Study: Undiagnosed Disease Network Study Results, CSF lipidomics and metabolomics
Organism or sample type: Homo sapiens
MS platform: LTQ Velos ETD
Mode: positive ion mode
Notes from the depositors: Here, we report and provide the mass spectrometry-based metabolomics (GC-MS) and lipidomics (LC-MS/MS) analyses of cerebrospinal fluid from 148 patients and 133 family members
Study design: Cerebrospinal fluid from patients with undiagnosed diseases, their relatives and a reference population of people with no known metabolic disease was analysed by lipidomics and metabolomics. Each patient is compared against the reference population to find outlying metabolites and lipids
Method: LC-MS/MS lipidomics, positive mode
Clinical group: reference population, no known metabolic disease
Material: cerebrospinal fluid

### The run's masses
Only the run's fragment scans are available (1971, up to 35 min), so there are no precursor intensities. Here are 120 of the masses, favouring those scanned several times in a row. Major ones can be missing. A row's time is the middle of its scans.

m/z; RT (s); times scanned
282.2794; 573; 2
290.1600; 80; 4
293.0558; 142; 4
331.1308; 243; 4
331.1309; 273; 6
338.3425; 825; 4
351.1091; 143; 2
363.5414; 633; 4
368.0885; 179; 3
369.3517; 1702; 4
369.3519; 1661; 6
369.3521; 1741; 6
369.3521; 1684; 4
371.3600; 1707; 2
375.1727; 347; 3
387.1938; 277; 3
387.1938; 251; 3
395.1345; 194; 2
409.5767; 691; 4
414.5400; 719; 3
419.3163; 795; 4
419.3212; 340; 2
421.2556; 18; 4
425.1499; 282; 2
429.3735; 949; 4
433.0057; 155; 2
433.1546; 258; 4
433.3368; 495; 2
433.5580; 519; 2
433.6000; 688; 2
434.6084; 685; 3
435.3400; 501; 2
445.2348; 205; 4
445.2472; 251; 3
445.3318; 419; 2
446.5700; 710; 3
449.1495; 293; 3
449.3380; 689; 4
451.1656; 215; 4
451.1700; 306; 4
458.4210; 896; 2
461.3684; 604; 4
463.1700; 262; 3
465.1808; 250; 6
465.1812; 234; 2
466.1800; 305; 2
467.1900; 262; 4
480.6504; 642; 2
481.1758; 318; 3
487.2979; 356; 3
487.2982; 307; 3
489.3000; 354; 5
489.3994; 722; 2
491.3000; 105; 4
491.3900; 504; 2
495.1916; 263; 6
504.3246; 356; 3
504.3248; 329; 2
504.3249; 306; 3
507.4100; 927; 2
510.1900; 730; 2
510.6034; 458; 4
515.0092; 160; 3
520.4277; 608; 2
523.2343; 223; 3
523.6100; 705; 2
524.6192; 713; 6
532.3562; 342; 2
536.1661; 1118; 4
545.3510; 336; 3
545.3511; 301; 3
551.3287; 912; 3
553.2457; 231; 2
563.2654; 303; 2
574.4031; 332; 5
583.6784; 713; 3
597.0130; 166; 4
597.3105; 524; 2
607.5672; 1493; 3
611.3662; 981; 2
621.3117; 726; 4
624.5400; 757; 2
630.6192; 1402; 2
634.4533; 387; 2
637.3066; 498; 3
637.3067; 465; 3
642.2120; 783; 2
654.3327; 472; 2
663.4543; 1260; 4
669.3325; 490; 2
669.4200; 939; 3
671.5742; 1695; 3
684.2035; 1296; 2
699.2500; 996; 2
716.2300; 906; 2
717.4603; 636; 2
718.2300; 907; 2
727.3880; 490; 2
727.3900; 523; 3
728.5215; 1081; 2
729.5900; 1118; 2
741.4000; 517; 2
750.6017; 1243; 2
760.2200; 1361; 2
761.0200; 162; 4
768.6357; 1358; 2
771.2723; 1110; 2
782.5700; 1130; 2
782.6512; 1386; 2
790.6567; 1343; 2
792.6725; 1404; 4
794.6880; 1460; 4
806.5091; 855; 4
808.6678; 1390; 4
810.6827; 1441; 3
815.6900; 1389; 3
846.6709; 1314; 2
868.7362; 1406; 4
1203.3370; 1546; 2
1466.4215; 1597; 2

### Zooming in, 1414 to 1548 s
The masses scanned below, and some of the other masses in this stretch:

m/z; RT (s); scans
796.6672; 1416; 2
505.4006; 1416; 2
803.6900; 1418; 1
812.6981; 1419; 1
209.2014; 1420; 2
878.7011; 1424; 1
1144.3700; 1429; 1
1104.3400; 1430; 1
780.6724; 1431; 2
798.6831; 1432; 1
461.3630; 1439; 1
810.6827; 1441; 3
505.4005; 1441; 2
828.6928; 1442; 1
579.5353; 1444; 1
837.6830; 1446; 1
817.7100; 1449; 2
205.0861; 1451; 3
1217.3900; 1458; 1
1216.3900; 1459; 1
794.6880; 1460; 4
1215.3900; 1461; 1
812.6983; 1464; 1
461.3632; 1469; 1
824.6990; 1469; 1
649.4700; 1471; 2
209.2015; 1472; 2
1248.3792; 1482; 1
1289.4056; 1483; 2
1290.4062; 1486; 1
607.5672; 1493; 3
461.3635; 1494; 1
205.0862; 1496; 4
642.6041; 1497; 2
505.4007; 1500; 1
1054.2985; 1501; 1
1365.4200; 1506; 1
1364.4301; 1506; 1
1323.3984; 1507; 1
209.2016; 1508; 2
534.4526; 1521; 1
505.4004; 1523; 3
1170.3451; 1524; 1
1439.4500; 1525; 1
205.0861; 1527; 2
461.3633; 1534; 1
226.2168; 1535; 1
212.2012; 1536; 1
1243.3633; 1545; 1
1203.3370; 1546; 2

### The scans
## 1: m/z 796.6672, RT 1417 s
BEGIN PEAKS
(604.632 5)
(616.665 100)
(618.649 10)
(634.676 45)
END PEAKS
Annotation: The ion is C47H90NO8+. A better scan would help confirm this.

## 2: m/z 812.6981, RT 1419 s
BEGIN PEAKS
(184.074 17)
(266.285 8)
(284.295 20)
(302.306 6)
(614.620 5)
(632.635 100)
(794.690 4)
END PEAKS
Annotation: Tentatively the lipid HexCer 42:1;O2 (C48H93NO8, [M+H]+). (p = 0.61).
Annotated peaks: 794.690: C48H92NO7+ loss of H2O; 632.635: C42H82NO2+; 302.306: C18H40NO2+; 284.295: C18H38NO+; 266.285: C18H36N+

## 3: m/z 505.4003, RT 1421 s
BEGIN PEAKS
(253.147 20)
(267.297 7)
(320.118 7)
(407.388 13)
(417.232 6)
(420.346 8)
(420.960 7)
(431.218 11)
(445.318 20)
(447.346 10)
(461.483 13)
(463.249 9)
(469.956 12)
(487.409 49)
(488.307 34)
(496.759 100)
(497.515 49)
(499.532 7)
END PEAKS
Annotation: Tentative composition C30H53N2O4+. A better scan would help confirm this.

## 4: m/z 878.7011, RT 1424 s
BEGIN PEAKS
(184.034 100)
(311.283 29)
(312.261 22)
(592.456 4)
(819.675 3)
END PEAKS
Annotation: Tentative composition C52H97NO7P+. A better scan would help confirm this. Much of the strong signal is not assigned to this ion.

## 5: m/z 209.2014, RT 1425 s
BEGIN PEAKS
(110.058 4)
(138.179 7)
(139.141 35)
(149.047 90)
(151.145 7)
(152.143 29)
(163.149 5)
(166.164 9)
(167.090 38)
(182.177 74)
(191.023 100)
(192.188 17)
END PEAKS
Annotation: The ion is C13H25N2+. A better scan would help confirm this.

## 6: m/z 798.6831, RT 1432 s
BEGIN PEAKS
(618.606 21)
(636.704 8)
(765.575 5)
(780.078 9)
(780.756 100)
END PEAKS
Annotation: Tentative composition C47H92NO8+.

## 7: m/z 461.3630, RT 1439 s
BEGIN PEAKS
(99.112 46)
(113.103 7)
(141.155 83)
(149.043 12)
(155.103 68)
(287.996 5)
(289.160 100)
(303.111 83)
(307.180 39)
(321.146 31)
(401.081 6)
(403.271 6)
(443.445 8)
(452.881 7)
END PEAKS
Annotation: Tentative composition C29H49O4+. A better scan would help confirm this. Much of the strong signal is not assigned to this ion.

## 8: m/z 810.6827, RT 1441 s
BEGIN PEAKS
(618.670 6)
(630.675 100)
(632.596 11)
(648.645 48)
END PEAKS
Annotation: The ion is C48H92NO8+. A better scan would help confirm this.

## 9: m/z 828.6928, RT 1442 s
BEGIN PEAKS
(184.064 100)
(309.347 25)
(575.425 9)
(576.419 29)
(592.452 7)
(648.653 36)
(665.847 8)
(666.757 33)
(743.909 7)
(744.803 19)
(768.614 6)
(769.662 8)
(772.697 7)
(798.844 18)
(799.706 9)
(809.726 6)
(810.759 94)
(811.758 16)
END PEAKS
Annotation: Tentative composition C48H94NO9+. This ion alone may not settle the call. Much of the strong signal is not assigned to this ion.

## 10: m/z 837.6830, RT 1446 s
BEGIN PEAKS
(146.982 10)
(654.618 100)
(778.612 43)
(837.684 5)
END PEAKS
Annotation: Likely the lipid SM 42:1;O2 (C47H95N2O6P, [M+Na]+). (p = 0.83).
Annotated peaks: 837.684: precursor; 778.612: C44H86NNaO6P+ loss of C3H9N; 146.982: C2H5NaO4P+

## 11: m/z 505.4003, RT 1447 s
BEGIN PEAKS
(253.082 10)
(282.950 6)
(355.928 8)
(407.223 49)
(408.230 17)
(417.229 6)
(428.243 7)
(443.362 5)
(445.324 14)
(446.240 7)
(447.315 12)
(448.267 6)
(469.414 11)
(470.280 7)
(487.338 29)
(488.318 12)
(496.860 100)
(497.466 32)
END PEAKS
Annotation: Tentative composition C30H53N2O4+. A better scan would help confirm this. Much of the strong signal is not assigned to this ion.

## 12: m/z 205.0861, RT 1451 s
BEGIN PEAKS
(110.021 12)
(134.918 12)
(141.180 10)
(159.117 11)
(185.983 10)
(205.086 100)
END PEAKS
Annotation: The ion is C12H13O3+. A better scan would help confirm this.

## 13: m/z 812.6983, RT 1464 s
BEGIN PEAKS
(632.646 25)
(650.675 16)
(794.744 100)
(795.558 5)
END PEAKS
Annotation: Tentative composition C48H94NO8+. A better scan would help confirm this. Much of the strong signal is not assigned to this ion.

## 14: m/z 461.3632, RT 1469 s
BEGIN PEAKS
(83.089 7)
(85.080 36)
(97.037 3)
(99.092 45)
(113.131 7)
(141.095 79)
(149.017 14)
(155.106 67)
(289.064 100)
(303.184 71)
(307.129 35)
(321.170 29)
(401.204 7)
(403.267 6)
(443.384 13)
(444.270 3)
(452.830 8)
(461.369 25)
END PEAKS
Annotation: The ion is C29H49O4+. A better scan would help confirm this. Much of the strong signal is not assigned to this ion.

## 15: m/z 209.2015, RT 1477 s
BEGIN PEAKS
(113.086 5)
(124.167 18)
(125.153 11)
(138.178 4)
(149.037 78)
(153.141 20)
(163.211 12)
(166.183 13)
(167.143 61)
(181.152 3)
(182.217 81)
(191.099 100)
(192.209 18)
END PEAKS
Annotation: The ion is C13H25N2+. A better scan would help confirm this. Much of the strong signal is not assigned to this ion.

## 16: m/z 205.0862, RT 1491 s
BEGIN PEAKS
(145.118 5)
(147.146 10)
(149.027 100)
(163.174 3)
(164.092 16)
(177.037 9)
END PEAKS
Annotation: Likely formula C12H12O3 ([M+H]+, ion C12H13O3+). Much of the strong signal is not assigned to this ion.

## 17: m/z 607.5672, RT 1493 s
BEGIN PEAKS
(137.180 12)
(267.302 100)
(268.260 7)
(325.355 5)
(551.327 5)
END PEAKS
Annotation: Tentative composition C39H75O4+. A better scan would help confirm this.

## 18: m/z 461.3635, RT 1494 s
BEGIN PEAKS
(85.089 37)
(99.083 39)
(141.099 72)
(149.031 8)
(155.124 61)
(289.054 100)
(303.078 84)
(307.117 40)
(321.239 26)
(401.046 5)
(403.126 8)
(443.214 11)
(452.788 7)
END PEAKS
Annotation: The ion is C29H49O4+. A better scan would help confirm this. Much of the strong signal is not assigned to this ion.

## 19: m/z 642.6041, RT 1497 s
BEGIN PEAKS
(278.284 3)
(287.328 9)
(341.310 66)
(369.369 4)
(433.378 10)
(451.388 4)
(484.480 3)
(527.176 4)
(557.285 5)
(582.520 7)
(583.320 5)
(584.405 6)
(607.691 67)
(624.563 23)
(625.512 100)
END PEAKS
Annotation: Tentative composition C39H80NO5+.

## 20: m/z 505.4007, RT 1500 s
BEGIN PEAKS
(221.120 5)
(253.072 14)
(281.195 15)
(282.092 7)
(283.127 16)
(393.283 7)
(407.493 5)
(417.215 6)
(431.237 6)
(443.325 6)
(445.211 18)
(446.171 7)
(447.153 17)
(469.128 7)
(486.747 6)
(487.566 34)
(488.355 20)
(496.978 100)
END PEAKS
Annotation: Tentative composition C30H53N2O4+. A better scan would help confirm this. Much of the strong signal is not assigned to this ion.

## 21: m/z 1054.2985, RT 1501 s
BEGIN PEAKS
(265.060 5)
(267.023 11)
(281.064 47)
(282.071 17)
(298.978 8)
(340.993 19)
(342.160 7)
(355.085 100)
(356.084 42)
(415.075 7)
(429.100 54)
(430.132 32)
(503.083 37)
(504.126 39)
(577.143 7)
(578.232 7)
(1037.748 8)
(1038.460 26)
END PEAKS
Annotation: Likely siloxane background ion. A better scan would help confirm this. (p = 0.93)

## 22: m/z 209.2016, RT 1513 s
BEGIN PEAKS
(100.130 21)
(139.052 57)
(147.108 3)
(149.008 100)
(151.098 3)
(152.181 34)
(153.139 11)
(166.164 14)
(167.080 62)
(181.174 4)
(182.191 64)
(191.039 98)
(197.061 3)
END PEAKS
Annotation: The ion is C13H25N2+. A better scan would help confirm this. Much of the strong signal is not assigned to this ion.

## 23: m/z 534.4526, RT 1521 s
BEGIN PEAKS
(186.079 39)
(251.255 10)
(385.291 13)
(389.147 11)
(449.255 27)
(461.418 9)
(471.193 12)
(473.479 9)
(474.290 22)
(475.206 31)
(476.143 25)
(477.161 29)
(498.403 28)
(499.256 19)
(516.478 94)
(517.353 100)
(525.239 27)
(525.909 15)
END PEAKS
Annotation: Tentative composition C33H60NO4+. A better scan would help confirm this.

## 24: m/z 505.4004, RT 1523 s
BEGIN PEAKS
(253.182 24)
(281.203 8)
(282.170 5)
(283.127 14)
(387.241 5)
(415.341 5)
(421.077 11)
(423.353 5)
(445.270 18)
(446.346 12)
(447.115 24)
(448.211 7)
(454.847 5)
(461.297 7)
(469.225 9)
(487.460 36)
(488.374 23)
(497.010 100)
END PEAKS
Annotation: Tentative composition C30H53N2O4+. A better scan would help confirm this.

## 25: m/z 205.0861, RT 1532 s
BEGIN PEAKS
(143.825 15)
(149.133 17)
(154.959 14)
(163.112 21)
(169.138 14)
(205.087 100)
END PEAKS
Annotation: Tentative composition C12H13O3+.

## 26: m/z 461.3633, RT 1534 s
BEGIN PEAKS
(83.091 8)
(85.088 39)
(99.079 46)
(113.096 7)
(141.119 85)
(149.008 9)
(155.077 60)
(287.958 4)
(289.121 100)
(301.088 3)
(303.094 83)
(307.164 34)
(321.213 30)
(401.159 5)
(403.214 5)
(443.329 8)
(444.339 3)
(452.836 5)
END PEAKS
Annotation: The ion is C29H49O4+. A better scan would help confirm this. Much of the strong signal is not assigned to this ion.

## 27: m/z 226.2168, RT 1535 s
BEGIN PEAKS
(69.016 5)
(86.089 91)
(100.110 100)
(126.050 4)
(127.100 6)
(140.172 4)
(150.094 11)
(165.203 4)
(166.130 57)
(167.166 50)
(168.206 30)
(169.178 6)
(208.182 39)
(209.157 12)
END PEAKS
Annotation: Tentative composition C14H28NO+. A better scan would help confirm this. Much of the strong signal is not assigned to this ion.

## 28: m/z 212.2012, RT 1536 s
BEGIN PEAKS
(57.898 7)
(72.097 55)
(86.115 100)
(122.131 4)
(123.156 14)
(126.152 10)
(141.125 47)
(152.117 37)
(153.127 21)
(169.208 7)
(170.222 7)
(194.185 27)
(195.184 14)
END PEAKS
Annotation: Tentative composition C13H26NO+. Much of the strong signal is not assigned to this ion.

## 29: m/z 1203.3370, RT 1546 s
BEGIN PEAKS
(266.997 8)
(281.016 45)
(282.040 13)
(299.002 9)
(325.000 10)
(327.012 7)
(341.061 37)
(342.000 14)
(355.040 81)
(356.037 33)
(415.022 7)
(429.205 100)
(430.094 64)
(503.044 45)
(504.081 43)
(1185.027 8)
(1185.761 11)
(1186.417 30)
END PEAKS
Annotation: Likely siloxane background ion. A better scan would help confirm this. (p = 0.93)

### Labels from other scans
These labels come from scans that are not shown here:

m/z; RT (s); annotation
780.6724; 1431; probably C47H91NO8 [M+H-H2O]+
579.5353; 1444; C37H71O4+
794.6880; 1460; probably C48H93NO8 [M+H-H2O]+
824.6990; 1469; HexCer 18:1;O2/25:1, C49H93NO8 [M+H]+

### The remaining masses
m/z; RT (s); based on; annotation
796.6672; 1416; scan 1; probably C47H90NO8+
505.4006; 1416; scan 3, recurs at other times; tentatively C30H53N2O4+ (perhaps background, or a peak's tail)
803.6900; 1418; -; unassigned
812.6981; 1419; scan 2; tentatively HexCer 42:1;O2, C48H93NO8 [M+H]+
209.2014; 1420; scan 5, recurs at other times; probably C13H25N2+ (perhaps background, or a peak's tail)
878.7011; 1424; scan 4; tentatively C52H97NO7P+ (the spectrum may be mixed)
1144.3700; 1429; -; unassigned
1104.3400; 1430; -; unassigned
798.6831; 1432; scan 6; tentatively C47H92NO8+
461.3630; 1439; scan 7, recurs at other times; tentatively C29H49O4+ (the spectrum may be mixed) (perhaps background, or a peak's tail)
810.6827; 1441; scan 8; probably C48H92NO8+
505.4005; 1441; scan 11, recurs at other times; tentatively C30H53N2O4+ (the spectrum may be mixed) (perhaps background, or a peak's tail)
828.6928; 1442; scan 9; tentatively C48H94NO9+ (the spectrum may be mixed)
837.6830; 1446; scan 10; likely SM 42:1;O2, C47H95N2O6P [M+Na]+
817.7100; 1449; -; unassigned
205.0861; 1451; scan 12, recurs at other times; probably C12H13O3+ (perhaps background, or a peak's tail)
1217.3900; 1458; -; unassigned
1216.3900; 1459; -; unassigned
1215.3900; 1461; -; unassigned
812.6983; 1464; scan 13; tentatively C48H94NO8+ (the spectrum may be mixed)
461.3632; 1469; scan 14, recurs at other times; probably C29H49O4+ (the spectrum may be mixed) (perhaps background, or a peak's tail)
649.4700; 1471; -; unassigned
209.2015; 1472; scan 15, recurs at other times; probably C13H25N2+ (the spectrum may be mixed) (perhaps background, or a peak's tail)
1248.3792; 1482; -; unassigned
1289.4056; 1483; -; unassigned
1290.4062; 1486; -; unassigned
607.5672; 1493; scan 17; tentatively C39H75O4+
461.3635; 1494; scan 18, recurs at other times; probably C29H49O4+ (the spectrum may be mixed) (perhaps background, or a peak's tail)
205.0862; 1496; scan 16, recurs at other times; probably C12H12O3 [M+H]+ (the spectrum may be mixed) (perhaps background, or a peak's tail)
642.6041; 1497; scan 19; tentatively C39H80NO5+
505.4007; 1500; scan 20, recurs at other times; tentatively C30H53N2O4+ (the spectrum may be mixed) (perhaps background, or a peak's tail)
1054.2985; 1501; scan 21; probably a siloxane background ion
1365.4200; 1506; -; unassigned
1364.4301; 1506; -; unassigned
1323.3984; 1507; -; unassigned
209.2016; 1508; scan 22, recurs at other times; probably C13H25N2+ (the spectrum may be mixed) (perhaps background, or a peak's tail)
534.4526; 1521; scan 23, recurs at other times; tentatively C33H60NO4+ (perhaps background, or a peak's tail)
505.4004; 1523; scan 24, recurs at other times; tentatively C30H53N2O4+ (perhaps background, or a peak's tail)
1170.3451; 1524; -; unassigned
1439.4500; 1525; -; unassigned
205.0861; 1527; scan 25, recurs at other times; tentatively C12H13O3+ (perhaps background, or a peak's tail)
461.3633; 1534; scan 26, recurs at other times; probably C29H49O4+ (the spectrum may be mixed) (perhaps background, or a peak's tail)
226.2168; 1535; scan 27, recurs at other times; tentatively C14H28NO+ (the spectrum may be mixed) (perhaps background, or a peak's tail)
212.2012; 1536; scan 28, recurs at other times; tentatively C13H26NO+ (the spectrum may be mixed) (perhaps background, or a peak's tail)
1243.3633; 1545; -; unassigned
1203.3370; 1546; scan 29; probably a siloxane background ion